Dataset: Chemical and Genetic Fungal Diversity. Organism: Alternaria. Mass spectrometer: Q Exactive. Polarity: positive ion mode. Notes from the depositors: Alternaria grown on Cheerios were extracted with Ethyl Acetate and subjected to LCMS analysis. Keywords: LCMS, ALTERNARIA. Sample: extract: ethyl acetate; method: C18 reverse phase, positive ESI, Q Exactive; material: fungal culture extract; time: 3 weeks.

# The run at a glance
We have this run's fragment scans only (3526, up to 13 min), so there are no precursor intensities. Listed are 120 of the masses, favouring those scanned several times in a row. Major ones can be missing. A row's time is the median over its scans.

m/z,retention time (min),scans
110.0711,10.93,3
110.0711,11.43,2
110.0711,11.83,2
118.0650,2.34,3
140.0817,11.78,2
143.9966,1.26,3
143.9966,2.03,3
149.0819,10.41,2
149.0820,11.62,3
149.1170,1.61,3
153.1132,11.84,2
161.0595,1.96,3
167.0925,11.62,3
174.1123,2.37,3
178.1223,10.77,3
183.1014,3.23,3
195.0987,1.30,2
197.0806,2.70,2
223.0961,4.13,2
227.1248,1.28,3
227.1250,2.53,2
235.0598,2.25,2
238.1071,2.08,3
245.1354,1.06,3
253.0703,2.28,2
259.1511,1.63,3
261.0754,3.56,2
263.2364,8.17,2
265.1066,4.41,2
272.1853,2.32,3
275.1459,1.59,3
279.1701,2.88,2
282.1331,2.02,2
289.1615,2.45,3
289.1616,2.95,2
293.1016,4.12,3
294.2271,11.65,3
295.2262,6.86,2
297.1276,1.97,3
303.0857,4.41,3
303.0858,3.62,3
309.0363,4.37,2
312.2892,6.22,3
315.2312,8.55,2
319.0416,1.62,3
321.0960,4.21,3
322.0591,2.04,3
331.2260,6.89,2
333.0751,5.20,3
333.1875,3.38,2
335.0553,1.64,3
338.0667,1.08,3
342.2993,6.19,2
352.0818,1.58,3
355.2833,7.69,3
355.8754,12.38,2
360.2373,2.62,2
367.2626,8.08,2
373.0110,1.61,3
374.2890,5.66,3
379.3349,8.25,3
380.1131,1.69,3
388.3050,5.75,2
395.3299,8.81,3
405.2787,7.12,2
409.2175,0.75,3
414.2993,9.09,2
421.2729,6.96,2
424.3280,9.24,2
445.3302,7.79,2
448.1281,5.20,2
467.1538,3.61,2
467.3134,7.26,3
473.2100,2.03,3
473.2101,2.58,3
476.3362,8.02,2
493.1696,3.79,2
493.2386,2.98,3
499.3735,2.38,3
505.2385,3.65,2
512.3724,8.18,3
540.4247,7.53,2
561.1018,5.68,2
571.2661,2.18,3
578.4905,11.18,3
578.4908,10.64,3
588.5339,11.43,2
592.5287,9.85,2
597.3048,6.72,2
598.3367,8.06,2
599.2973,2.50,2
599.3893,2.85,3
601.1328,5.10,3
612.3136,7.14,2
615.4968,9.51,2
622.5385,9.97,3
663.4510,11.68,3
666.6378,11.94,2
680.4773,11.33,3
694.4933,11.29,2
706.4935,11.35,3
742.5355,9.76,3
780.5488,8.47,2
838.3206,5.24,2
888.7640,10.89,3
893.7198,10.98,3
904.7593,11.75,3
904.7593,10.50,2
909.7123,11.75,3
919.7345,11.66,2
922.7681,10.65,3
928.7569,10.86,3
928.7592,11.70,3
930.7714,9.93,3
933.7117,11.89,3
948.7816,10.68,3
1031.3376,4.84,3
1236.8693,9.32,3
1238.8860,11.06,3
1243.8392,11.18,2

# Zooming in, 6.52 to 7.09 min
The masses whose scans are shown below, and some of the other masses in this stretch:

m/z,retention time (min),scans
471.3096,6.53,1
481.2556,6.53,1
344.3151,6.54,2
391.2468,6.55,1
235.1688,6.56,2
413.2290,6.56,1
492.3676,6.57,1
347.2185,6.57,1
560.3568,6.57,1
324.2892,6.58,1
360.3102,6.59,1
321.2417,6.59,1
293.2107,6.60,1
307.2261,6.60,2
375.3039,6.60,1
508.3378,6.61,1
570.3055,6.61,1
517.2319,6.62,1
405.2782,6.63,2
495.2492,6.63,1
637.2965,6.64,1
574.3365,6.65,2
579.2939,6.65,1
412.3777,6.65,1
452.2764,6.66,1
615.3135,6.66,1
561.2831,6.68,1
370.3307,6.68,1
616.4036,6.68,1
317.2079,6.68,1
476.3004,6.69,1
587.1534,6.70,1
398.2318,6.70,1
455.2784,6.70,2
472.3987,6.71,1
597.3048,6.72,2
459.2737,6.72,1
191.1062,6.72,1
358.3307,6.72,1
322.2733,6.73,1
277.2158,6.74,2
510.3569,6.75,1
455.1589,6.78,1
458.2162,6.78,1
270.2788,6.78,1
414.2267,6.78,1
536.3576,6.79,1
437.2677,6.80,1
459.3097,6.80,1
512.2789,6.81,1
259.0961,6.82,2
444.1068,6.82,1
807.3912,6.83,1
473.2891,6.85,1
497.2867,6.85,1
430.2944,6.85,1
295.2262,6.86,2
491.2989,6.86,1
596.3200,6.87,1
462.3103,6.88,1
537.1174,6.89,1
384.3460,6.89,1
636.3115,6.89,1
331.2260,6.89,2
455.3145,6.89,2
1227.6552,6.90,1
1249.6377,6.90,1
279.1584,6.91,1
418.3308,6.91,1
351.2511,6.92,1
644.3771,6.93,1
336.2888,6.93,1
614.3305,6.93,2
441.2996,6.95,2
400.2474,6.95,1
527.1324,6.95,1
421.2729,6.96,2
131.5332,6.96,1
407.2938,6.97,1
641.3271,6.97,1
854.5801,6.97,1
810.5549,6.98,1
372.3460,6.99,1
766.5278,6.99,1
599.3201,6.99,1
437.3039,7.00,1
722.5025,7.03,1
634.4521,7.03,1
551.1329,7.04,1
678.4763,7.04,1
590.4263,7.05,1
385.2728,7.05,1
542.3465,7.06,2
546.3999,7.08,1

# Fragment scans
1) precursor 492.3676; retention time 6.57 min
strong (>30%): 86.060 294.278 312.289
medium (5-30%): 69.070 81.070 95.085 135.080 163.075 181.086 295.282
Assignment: Best ion formula, uncertain: C29H50NO5+.
Peak assignments:
  69.070 = C5H9+
  81.070 = C6H9+
  86.060 = C4H8NO+
  95.085 = C7H11+
  135.080 = C9H11O+
  163.075 = C10H11O2+
  181.086 = C10H13O3+
  294.278 = C19H36NO+
  312.289 = C19H38NO2+

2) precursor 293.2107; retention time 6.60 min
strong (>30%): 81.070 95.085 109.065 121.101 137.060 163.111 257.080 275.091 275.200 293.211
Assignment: Ion formula C18H29O3+; adduct and structure open.
Peak assignments:
  81.070 = C6H9+
  95.085 = C7H11+
  109.065 = C7H9O+
  121.101 = C9H13+
  137.060 = C8H9O2+
  163.111 = C11H15O+
  275.200 = C18H27O2+ loss of H2O
  293.211 = precursor

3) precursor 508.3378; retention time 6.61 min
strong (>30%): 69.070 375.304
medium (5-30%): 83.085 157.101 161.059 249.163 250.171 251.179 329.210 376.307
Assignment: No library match. Tentative formulas, best first: C25H51NO7P+, score 0.23. Small ions: 157.101 C12H13+, 83.085 C6H11+, 69.070 C5H9+.

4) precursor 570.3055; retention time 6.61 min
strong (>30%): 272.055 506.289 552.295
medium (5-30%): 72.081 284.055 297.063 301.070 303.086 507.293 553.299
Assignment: Best ion formula, uncertain: C32H44NO8+.
Peak assignments:
  72.081 = C4H10N+
  272.055 = C14H10NO5+
  284.055 = C15H10NO5+
  301.070 = C16H13O6+
  303.086 = C16H15O6+
  506.289 = C31H40NO5+ loss of CH2O2 + H2O
  552.295 = C32H42NO7+ loss of H2O

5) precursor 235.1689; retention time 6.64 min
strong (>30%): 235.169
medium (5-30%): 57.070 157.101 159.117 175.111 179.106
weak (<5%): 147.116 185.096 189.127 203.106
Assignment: [M+H]+ of C15H22O2; best candidate, uncertain: 3,5-Ditert-butyl-4-hydroxybenzaldehyde, CC(C)(C)c1cc(C=O)cc(C(C)(C)C)c1O.
Chance of each structure for C15H22O2 [M+H]+:
  0.60 3,5-Ditert-butyl-4-hydroxybenzaldehyde, CC(C)(C)c1cc(C=O)cc(C(C)(C)C)c1O
  0.08 3,5-Di-tert-butylsalicylaldehyde, CC(C)(C)c1cc(C=O)c(O)c(C(C)(C)C)c1
  0.03 3,5-ditert-butyl-2-methylcyclohexa-2,5-diene-1,4-dione, CC1=C(C(C)(C)C)C(=O)C(C(C)(C)C)=CC1=O
  0.29 none of these
Peak assignments:
  57.070 = C4H9+
  147.116 = C11H15+ loss of C4H8O2
  157.101 = C12H13+
  159.117 = C12H15+ loss of C3H8O2
  175.111 = C12H15O+ loss of C3H8O
  179.106 = C11H15O2+ loss of C4H8
  189.127 = C13H17O+ loss of C2H6O
  235.169 = precursor

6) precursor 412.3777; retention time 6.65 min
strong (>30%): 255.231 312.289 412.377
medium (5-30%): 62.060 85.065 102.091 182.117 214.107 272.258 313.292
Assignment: Best ion formula, uncertain: C25H50NO3+.
Chance of each structure for C25H49NO3 [M+H]+:
  0.15 CCCCCCCCCCCCCC(=O)OCCN1C(C)(C)CC(O)CC1(C)C (in silico)
  0.85 none of these
Peak assignments:
  62.060 = C2H8NO+
  85.065 = C5H9O+
  102.091 = C5H12NO+
  182.117 = C10H16NO2+
  255.231 = C16H31O2+
  272.258 = C16H34NO2+
  312.289 = C19H38NO2+
  412.377 = precursor

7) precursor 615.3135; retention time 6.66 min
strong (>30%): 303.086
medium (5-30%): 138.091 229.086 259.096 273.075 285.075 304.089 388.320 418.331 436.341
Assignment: C34H47O10+; most likely C34H46O10 as [M+H]+. No structure assigned. This ion alone may not settle the call.
Peak assignments:
  229.086 = C14H13O3+
  259.096 = C15H15O4+
  273.075 = C15H13O5+
  285.075 = C16H13O5+
  303.086 = C16H15O6+

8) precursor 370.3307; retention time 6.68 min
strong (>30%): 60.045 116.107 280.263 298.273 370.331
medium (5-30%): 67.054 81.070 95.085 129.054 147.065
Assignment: Probably Cer 22:1;O2, C22H43NO3, as [M+H]+.
Peak assignments:
  60.045 = C2H6NO+
  67.054 = C5H7+
  81.070 = C6H9+
  95.085 = C7H11+
  116.107 = C6H14NO+
  129.054 = C6H9O3+
  280.263 = C18H34NO+ loss of C4H10O2
  298.273 = C18H36NO2+ loss of C4H8O
  370.331 = precursor

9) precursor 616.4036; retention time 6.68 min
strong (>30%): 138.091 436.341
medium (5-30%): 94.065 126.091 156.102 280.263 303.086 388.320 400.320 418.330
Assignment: C32H58NO10+; most likely C32H57NO10 as [M+H]+. No structure assigned.
Peak assignments:
  94.065 = C6H8N+
  126.091 = C7H12NO+
  138.091 = C8H12NO+
  156.102 = C8H14NO2+
  280.263 = C18H34NO+
  303.086 = C16H15O6+
  388.320 = C25H42NO2+
  418.330 = C26H44NO3+
  436.341 = C26H46NO4+

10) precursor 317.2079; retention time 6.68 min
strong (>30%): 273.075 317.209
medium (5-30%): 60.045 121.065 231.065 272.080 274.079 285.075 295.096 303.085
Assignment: Best ion formula, uncertain: C18H30NaO3+. This scan alone may not settle the call.

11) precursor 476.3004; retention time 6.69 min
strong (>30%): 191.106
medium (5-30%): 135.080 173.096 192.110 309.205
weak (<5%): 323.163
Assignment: [M+NH4]+ of C27H38O6, probably CCCCOCCOCC(O)COc1ccc(C(C)(C)c2ccc(OCC3CO3)cc2)cc1.
Chance of each structure for C27H38O6 [M+NH4]+:
  0.78 CCCCOCCOCC(O)COc1ccc(C(C)(C)c2ccc(OCC3CO3)cc2)cc1
  0.22 none of these
Peak assignments:
  135.080 = C9H11O+
  173.096 = C12H13O+
  191.106 = C12H15O2+ (*C(C)(C)c1ccc(OCC2CO2)cc1)
  309.205 = C18H29O4+ (*C(C)(C)c1ccc(OCC(O)COCCOCCCC)cc1)

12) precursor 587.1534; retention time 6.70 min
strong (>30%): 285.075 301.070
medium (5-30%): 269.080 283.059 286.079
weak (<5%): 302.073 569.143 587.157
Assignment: C32H27O11+; most likely C32H26O11 as [M+H]+. No structure assigned.
Peak assignments:
  269.080 = C16H13O4+
  283.059 = C16H11O5+
  285.075 = C16H13O5+
  301.070 = C16H13O6+
  569.143 = C32H25O10+ loss of H2O
  587.157 = precursor

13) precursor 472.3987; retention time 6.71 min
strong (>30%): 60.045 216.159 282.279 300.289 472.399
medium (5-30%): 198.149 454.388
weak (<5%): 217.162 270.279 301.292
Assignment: Tentatively the lipid Cer 27:1;O4 (C27H53NO5, [M+H]+).
Peak assignments:
  60.045 = C2H6NO+
  198.149 = C11H20NO2+
  216.159 = C11H22NO3+
  270.279 = C17H36NO+
  282.279 = C18H36NO+
  300.289 = C18H38NO2+
  454.388 = C27H52NO4+ loss of H2O
  472.399 = precursor

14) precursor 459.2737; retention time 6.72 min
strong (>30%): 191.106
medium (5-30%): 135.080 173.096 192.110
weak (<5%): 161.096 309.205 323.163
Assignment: Comes out with scan 11, and together they fit one molecule, C27H38O6, as [M+NH4]+ there and [M+H]+ here. [M+H]+ of C27H38O6, probably CCCCOCCOCC(O)COc1ccc(C(C)(C)c2ccc(OCC3CO3)cc2)cc1. Class: Benzene and substituted derivatives.
Chance of each structure for C27H38O6 [M+H]+:
  0.71 CCCCOCCOCC(O)COc1ccc(C(C)(C)c2ccc(OCC3CO3)cc2)cc1
  0.29 none of these
Peak assignments:
  135.080 = C9H11O+
  173.096 = C12H13O+
  191.106 = C12H15O2+ (*C(C)(C)c1ccc(OCC2CO2)cc1)
  309.205 = C18H29O4+ (*C(C)(C)c1ccc(OCC(O)COCCOCCCC)cc1)

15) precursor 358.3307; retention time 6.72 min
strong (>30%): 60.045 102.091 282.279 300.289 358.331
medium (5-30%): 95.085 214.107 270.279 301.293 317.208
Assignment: C21H44NO3+; most likely C21H43NO3 as [M+H]+. No structure assigned. This scan alone may not settle the call.
Peak assignments:
  60.045 = C2H6NO+
  95.085 = C7H11+
  102.091 = C5H12NO+
  270.279 = C17H36NO+ loss of C4H8O2
  282.279 = C18H36NO+ loss of C3H8O2
  300.289 = C18H38NO2+ loss of C3H6O
  358.331 = precursor

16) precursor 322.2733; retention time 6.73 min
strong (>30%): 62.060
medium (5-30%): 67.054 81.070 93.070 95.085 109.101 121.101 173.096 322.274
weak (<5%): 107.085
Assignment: Tentatively the lipid NAE 18:3 (C20H35NO2, [M+H]+).
Peak assignments:
  62.060 = C2H8NO+
  67.054 = C5H7+
  81.070 = C6H9+
  93.070 = C7H9+
  95.085 = C7H11+
  107.085 = C8H11+
  109.101 = C8H13+
  121.101 = C9H13+
  173.096 = C12H13O+
  322.274 = precursor

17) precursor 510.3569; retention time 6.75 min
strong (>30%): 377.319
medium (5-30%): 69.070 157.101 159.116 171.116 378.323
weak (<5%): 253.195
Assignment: Best ion formula, uncertain: C32H48NO4+.
Peak assignments:
  69.070 = C5H9+
  157.101 = C12H13+
  159.116 = C12H15+
  171.116 = C13H15+
  377.319 = C28H41+

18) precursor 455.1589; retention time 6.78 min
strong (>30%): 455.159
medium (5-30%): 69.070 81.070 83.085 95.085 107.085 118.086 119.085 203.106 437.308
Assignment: C24H29ClNaO5+; most likely C24H29ClO5 as [M+Na]+. No structure assigned. This scan alone may not settle the call.
Peak assignments:
  69.070 = C5H9+
  81.070 = C6H9+
  83.085 = C6H11+
  95.085 = C7H11+
  107.085 = C8H11+
  119.085 = C9H11+
  203.106 = C13H15O2+
  455.159 = precursor

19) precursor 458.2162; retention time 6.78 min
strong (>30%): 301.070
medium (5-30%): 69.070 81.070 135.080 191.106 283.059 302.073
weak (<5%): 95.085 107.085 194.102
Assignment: Best ion formula, uncertain: C25H32NO7+.
Peak assignments:
  69.070 = C5H9+
  81.070 = C6H9+
  95.085 = C7H11+
  107.085 = C8H11+
  135.080 = C9H11O+
  191.106 = C12H15O2+
  194.102 = C7H16NO5+
  283.059 = C16H11O5+
  301.070 = C16H13O6+

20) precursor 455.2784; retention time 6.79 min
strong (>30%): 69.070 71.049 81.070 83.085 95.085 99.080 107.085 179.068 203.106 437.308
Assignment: Ion formula C28H39O5+; adduct and structure open. This scan alone may not settle the call.
Peak assignments:
  69.070 = C5H9+
  71.049 = C4H7O+
  81.070 = C6H9+
  83.085 = C6H11+
  95.085 = C7H11+
  99.080 = C6H11O+
  107.085 = C8H11+
  203.106 = C13H15O2+

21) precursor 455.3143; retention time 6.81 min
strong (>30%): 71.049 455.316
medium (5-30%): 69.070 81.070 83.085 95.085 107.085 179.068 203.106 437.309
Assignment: Ion formula C29H43O4+; adduct and structure open. This scan alone may not settle the call.
Peak assignments:
  69.070 = C5H9+
  71.049 = C4H7O+
  81.070 = C6H9+
  83.085 = C6H11+
  95.085 = C7H11+
  107.085 = C8H11+
  203.106 = C13H15O2+
  455.316 = precursor

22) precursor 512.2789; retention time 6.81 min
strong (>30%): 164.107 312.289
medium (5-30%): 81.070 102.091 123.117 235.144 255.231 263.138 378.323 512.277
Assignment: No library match. Formula: undetermined. Small ions: 164.107 C10H14NO+, 123.117 C9H15+, 102.091 C5H12NO+, 81.070 C6H9+.

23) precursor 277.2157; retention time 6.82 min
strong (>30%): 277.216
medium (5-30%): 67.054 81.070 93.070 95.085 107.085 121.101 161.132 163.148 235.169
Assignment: Ion formula C18H29O2+; adduct and structure open.
Peak assignments:
  67.054 = C5H7+
  81.070 = C6H9+
  93.070 = C7H9+
  95.085 = C7H11+
  107.085 = C8H11+
  121.101 = C9H13+
  161.132 = C12H17+
  163.148 = C12H19+
  235.169 = C15H23O2+ loss of C3H6
  277.216 = precursor

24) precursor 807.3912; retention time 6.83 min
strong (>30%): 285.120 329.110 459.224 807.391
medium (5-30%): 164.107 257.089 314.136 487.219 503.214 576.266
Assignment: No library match. Formula: undetermined. Small ions: 164.107 C10H14NO+.

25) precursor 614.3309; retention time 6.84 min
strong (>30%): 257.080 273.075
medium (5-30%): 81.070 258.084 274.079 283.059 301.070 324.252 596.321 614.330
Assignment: Best ion formula, uncertain: C34H48NO9+. This ion alone may not settle the call.
Peak assignments:
  81.070 = C6H9+
  257.080 = C15H13O4+
  273.075 = C15H13O5+
  283.059 = C16H11O5+
  301.070 = C16H13O6+
  324.252 = C19H34NO3+
  596.321 = C34H46NO8+ loss of H2O
  614.330 = precursor

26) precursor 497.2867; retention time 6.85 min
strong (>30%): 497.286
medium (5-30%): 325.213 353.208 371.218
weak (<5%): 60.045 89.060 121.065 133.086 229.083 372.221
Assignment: C28H42NaO6+; most likely C28H42O6 as [M+Na]+. No structure assigned.
Peak assignments:
  121.065 = C8H9O+
  229.083 = C12H14NaO3+
  325.213 = C20H30NaO2+
  353.208 = C21H30NaO3+
  371.218 = C21H32NaO4+
  497.286 = precursor

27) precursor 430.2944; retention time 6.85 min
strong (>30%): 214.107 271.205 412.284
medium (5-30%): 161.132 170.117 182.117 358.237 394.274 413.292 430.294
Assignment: [M+H]+ of C26H39NO4; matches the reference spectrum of C12C(C)CC(C)CC1C=CC(C1(C)OC1C)C2C(=O)c1c(O)c(C(C)CC)n(C)c1O.
Peak assignments:
  161.132 = C12H17+
  170.117 = C9H16NO2+ (*c1c(O)c(C(C)CC)n(C)c1O)
  182.117 = C10H16NO2+
  214.107 = C10H16NO4+
  358.237 = C22H32NO3+ (*C1C=CC2CC(C)CC(C)C2C1C(=O)c1c(O)c(C(C)CC)n(C)c1O)
  394.274 = C26H36NO2+ loss of 2 H2O
  412.284 = C26H38NO3+ loss of H2O
  430.294 = precursor

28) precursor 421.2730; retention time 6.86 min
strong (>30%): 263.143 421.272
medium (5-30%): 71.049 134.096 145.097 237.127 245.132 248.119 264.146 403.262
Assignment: Best ion formula, uncertain: C28H37O3+.
Peak assignments:
  71.049 = C4H7O+
  237.127 = C17H17O+
  245.132 = C19H17+
  248.119 = C18H16O+•
  263.143 = C19H19O+
  403.262 = C28H35O2+ loss of H2O
  421.272 = precursor

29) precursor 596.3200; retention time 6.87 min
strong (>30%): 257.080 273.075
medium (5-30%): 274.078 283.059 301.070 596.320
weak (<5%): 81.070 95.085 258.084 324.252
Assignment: Best ion formula, uncertain: C34H46NO8+. This scan alone may not settle the call.
Peak assignments:
  81.070 = C6H9+
  95.085 = C7H11+
  257.080 = C15H13O4+
  273.075 = C15H13O5+
  283.059 = C16H11O5+
  301.070 = C16H13O6+
  324.252 = C19H34NO3+
  596.320 = precursor

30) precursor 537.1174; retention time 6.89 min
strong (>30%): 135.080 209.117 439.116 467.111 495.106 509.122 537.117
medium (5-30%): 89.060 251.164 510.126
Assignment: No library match. Tentative formulas, best first: C31H21O9+, score 0.47; C26H26NaO9S+, score 0.14. Neutral losses: CO to 509.122, C2H2O to 495.106. Small ions: 135.080 C9H11O+, 89.060 C4H9O2+. Commonly read as 89.060 (polyethylene glycol unit), though other structures fit.

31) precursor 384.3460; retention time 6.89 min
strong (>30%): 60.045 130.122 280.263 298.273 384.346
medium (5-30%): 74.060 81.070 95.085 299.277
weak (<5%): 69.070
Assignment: Tentatively the lipid Cer 23:1;O2 (C23H45NO3, [M+H]+).
Peak assignments:
  60.045 = C2H6NO+
  69.070 = C5H9+
  74.060 = C3H8NO+
  81.070 = C6H9+
  95.085 = C7H11+
  130.122 = C7H16NO+
  280.263 = C18H34NO+
  298.273 = C18H36NO2+ loss of C5H10O
  384.346 = precursor

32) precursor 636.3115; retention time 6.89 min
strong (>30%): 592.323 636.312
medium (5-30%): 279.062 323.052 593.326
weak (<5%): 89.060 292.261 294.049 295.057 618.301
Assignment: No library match. Tentative formulas, best first: C29H51NO12P+, score 0.56; C34H47NNaO9+, score 0.28. Top candidate: [M+H]+ of C29H50NO12P. Under C29H51NO12P+: assigned ions: 618.301 C29H49NO11P+, 592.323 C28H51NO10P+, 323.052 C11H16O9P+, 295.057 C10H16O8P+, 279.062 C10H16O7P+, 89.060 C4H9O2+. Neutral losses: H2O to 618.301, CO2 to 592.323.

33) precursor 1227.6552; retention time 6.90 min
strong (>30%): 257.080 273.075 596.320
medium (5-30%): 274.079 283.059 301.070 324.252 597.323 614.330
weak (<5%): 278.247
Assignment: Best ion formula, uncertain: C68H95N2O18+.
Peak assignments:
  257.080 = C15H13O4+
  273.075 = C15H13O5+
  278.247 = C18H32NO+
  283.059 = C16H11O5+
  301.070 = C16H13O6+
  324.252 = C19H34NO3+

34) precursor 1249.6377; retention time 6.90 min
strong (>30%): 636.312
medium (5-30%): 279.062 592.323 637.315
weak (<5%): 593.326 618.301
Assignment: Best ion formula, uncertain: C68H94N2NaO18+. This ion alone may not settle the call. Some main peaks are unassigned, so the spectrum may be mixed.

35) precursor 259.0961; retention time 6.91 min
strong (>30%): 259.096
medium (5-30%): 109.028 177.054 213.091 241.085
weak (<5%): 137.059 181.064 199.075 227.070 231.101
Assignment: C15H15O4+; most likely C15H14O4 as [M+H]+. No structure assigned.
Peak assignments:
  109.028 = C6H5O2+
  137.059 = C8H9O2+
  177.054 = C10H9O3+ loss of C5H6O
  181.064 = C13H9O+ loss of C2H6O3
  199.075 = C13H11O2+ loss of C2H4O2
  213.091 = C14H13O2+ loss of CH2O2
  227.070 = C14H11O3+ loss of CH4O
  231.101 = C14H15O3+ loss of CO
  241.085 = C15H13O3+ loss of H2O
  259.096 = precursor

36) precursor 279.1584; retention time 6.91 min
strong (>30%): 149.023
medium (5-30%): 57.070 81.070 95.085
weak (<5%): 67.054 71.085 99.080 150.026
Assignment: Tentatively Dibutyl phthalate, CCCCOC(=O)c1ccccc1C(=O)OCCCC or a related isomer (C16H22O4, [M+H]+). Class: Benzene and substituted derivatives.
Peak assignments:
  57.070 = C4H9+
  67.054 = C5H7+
  81.070 = C6H9+
  95.085 = C7H11+
  149.023 = C8H5O3+

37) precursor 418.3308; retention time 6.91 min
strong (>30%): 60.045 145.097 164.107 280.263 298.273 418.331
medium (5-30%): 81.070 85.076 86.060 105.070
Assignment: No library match. Formula: undetermined. Small ions: 164.107 C10H14NO+, 145.097 C6H13N2O2+, 105.070 C8H9+, 86.060 C4H8NO+, 85.076 C4H9N2+, 81.070 C6H9+, 60.045 C2H6NO+.

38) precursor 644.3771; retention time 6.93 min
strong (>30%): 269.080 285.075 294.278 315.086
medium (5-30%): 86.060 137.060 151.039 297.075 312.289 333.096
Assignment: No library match. Tentative formulas, best first: C36H54NO9+, score 0.51. Under C36H54NO9+: fragments: 333.096 C17H17O7+, 315.086 C17H15O6+, 312.289 C19H38NO2+, 297.075 C17H13O5+, 294.278 C19H36NO+, 285.075 C16H13O5+, 269.080 C16H13O4+, 151.039 C8H7O3+, 137.060 C8H9O2+.

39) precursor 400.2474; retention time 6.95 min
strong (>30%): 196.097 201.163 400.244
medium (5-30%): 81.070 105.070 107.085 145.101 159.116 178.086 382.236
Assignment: Formula C24H33NO4, ion [M+H]+. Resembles Altersetin (CC=CC=CC1C=CC2CC(C)CCC2C1(C)C(O)=C1C(=O)C(C(C)O)N=C1O) but not peak for peak; possibly an isomer. The isomer CC=CC=CC1C=CC2CC(C)CCC2C1(C)C(=O)c1c(O)[nH]c(C(C)O)c1O fits about as well.
Peak assignments:
  81.070 = C6H9+
  105.070 = C8H9+
  107.085 = C8H11+
  145.101 = C11H13+
  159.116 = C12H15+
  178.086 = C10H12NO2+
  196.097 = C10H14NO3+
  201.163 = C15H21+
  382.236 = C24H32NO3+ loss of H2O
  400.244 = precursor

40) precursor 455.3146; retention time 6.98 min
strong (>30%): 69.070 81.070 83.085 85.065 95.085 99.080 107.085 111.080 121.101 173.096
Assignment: Ion formula C29H43O4+; adduct and structure open.
Peak assignments:
  69.070 = C5H9+
  81.070 = C6H9+
  83.085 = C6H11+
  85.065 = C5H9O+
  95.085 = C7H11+
  99.080 = C6H11O+
  107.085 = C8H11+
  111.080 = C7H11O+
  121.101 = C9H13+
  173.096 = C12H13O+

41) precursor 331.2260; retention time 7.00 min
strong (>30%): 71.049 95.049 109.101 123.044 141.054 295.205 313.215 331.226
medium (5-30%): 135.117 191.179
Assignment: Ion formula C21H31O3+; adduct and structure open.
Peak assignments:
  71.049 = C4H7O+
  95.049 = C6H7O+
  109.101 = C8H13+
  123.044 = C7H7O2+
  135.117 = C10H15+
  141.054 = C7H9O3+
  191.179 = C14H23+
  295.205 = C21H27O+ loss of 2 H2O
  313.215 = C21H29O2+ loss of H2O
  331.226 = precursor

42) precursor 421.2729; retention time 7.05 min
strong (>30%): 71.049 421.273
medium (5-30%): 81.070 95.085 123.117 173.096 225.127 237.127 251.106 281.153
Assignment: Ion formula C28H37O3+; adduct and structure open.
Peak assignments:
  71.049 = C4H7O+
  81.070 = C6H9+
  95.085 = C7H11+
  123.117 = C9H15+
  173.096 = C12H13O+
  225.127 = C16H17O+
  237.127 = C17H17O+
  251.106 = C17H15O2+
  281.153 = C19H21O2+
  421.273 = precursor

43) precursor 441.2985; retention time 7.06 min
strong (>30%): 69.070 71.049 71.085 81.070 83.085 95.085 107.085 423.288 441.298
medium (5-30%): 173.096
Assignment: Ion formula C28H41O4+; adduct and structure open.
Peak assignments:
  69.070 = C5H9+
  71.049 = C4H7O+
  71.085 = C5H11+
  81.070 = C6H9+
  83.085 = C6H11+
  95.085 = C7H11+
  107.085 = C8H11+
  173.096 = C12H13O+
  423.288 = C28H39O3+ loss of H2O
  441.298 = precursor

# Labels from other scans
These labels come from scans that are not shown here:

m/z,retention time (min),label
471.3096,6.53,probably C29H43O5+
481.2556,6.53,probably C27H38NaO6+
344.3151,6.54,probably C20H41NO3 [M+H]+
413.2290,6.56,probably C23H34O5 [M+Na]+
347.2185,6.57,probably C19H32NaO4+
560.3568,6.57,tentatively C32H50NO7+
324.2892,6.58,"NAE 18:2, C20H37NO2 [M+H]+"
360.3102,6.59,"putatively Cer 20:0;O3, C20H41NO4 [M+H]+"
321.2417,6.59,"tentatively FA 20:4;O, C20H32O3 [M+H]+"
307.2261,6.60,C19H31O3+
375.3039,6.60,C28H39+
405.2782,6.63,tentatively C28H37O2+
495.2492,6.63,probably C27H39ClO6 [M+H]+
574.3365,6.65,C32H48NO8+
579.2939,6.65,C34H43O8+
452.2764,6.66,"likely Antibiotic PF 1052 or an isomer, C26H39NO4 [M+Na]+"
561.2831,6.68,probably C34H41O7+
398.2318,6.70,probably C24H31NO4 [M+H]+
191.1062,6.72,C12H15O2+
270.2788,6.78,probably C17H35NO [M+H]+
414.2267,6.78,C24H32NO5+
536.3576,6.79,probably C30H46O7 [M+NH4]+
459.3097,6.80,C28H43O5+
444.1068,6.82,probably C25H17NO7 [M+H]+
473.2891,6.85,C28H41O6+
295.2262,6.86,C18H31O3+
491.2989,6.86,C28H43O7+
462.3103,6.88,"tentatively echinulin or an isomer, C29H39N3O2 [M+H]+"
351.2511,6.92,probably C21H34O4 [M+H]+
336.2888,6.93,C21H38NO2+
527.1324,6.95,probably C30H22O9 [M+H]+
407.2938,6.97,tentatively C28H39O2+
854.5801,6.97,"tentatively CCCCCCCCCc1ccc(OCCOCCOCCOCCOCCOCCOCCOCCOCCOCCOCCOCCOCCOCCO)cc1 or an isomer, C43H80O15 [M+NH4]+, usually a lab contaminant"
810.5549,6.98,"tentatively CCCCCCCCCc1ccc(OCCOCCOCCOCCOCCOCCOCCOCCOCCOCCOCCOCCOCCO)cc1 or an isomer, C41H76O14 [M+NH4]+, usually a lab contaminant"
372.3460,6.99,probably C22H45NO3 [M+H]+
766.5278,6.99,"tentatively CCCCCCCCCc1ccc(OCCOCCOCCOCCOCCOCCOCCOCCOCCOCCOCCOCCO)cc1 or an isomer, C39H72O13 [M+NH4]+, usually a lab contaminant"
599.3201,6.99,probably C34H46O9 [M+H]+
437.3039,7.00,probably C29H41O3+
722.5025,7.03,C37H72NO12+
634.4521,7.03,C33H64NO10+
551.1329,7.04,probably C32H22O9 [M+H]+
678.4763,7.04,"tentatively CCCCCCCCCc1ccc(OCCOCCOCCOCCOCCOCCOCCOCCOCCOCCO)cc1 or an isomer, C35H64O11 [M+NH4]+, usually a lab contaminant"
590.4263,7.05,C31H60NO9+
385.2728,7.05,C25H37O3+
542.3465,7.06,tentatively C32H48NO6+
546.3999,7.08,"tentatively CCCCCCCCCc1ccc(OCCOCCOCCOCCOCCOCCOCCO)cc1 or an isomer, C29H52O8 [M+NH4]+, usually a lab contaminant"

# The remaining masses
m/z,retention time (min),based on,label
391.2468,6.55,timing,probably [M+H]+ of the molecule that gives 413.2290 (C23H34O5)
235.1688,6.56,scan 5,"tentatively 3,5-Ditert-butyl-4-hydroxybenzaldehyde, C15H22O2 [M+H]+, usually a lab contaminant"
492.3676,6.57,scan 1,tentatively C29H50NO5+
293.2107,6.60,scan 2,C18H29O3+
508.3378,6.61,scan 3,unlabelled
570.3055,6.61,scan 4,tentatively C32H44NO8+
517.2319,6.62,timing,probably [M+Na]+ of the molecule that gives 495.2492 (C27H39ClO6)
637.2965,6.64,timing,probably [M+Na]+ of the molecule that gives 615.3135 (C34H46O10)
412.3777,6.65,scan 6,tentatively C25H50NO3+
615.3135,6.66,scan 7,probably C34H46O10 [M+H]+
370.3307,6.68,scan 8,"likely Cer 22:1;O2, C22H43NO3 [M+H]+"
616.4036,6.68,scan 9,probably C32H57NO10 [M+H]+
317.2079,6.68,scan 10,tentatively C18H30NaO3+
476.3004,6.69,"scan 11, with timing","probably [M+NH4]+ of the molecule that gives 459.2737 (C27H38O6), usually a lab contaminant"
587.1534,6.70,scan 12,probably C32H26O11 [M+H]+
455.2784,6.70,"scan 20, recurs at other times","probably C28H39O5+ (perhaps background, or a peak's tail)"
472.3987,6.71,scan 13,"tentatively Cer 27:1;O4, C27H53NO5 [M+H]+"
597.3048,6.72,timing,probably [M+H-H2O]+ of the molecule that gives 615.3135 (C34H46O10)
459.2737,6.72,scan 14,"likely CCCCOCCOCC(O)COc1ccc(C(C)(C)c2ccc(OCC3CO3)cc2)cc1, C27H38O6 [M+H]+, usually a lab contaminant"
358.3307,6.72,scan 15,probably C21H43NO3 [M+H]+
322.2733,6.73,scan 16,"tentatively NAE 18:3, C20H35NO2 [M+H]+"
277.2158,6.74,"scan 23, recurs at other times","C18H29O2+ (perhaps background, or a peak's tail)"
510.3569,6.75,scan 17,tentatively C32H48NO4+
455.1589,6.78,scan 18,probably C24H29ClO5 [M+Na]+
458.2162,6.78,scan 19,tentatively C25H32NO7+
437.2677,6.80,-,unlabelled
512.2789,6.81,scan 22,unlabelled
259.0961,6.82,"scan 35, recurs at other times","probably C15H14O4 [M+H]+ (perhaps background, or a peak's tail)"
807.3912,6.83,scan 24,unlabelled
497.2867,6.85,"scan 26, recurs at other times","probably C28H42O6 [M+Na]+ (perhaps background, or a peak's tail)"
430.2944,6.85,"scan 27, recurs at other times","putatively CCC(C)c1c(O)c(C(=O)C2C3C(C)CC(C)CC3C=CC2C2(C)OC2C)c(O)n1C, C26H39NO4 [M+H]+ (perhaps background, or a peak's tail)"
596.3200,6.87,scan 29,tentatively C34H46NO8+
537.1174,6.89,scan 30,unlabelled
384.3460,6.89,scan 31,"tentatively Cer 23:1;O2, C23H45NO3 [M+H]+"
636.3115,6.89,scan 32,unlabelled
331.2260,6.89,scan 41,C21H31O3+
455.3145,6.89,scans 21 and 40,probably C29H43O4+
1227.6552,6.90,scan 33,tentatively C68H95N2O18+
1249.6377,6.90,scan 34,tentatively C68H94N2NaO18+ (the spectrum may be mixed)
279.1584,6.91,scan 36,"tentatively Dibutyl phthalate or an isomer, C16H22O4 [M+H]+, usually a lab contaminant"
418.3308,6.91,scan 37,unlabelled
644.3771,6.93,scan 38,unlabelled
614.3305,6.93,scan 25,tentatively C34H48NO9+
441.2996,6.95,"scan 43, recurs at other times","C28H41O4+ (perhaps background, or a peak's tail)"
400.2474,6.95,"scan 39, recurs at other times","tentatively Altersetin or an isomer, C24H33NO4 [M+H]+ (perhaps background, or a peak's tail)"
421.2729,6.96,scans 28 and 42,tentatively C28H37O3+
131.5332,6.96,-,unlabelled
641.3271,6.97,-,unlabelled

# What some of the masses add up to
- At 6.56 min, 2 masses probably come from one molecule, C23H34O5: 413.2290 [M+Na]+ and 391.2468 [M+H]+.
- At 6.63 min, 2 masses probably come from one molecule, C27H39ClO6: 495.2492 [M+H]+ and 517.2319 [M+Na]+.
- At 6.66 min, 3 masses probably come from one molecule, C34H46O10: 615.3135 [M+H]+, 637.2965 [M+Na]+ and 597.3048 [M+H-H2O]+.
- At 6.72 min, 2 masses probably come from one molecule, likely CCCCOCCOCC(O)COc1ccc(C(C)(C)c2ccc(OCC3CO3)cc2)cc1 (C27H38O6), usually a lab contaminant: 459.2737 [M+H]+ and 476.3004 [M+NH4]+.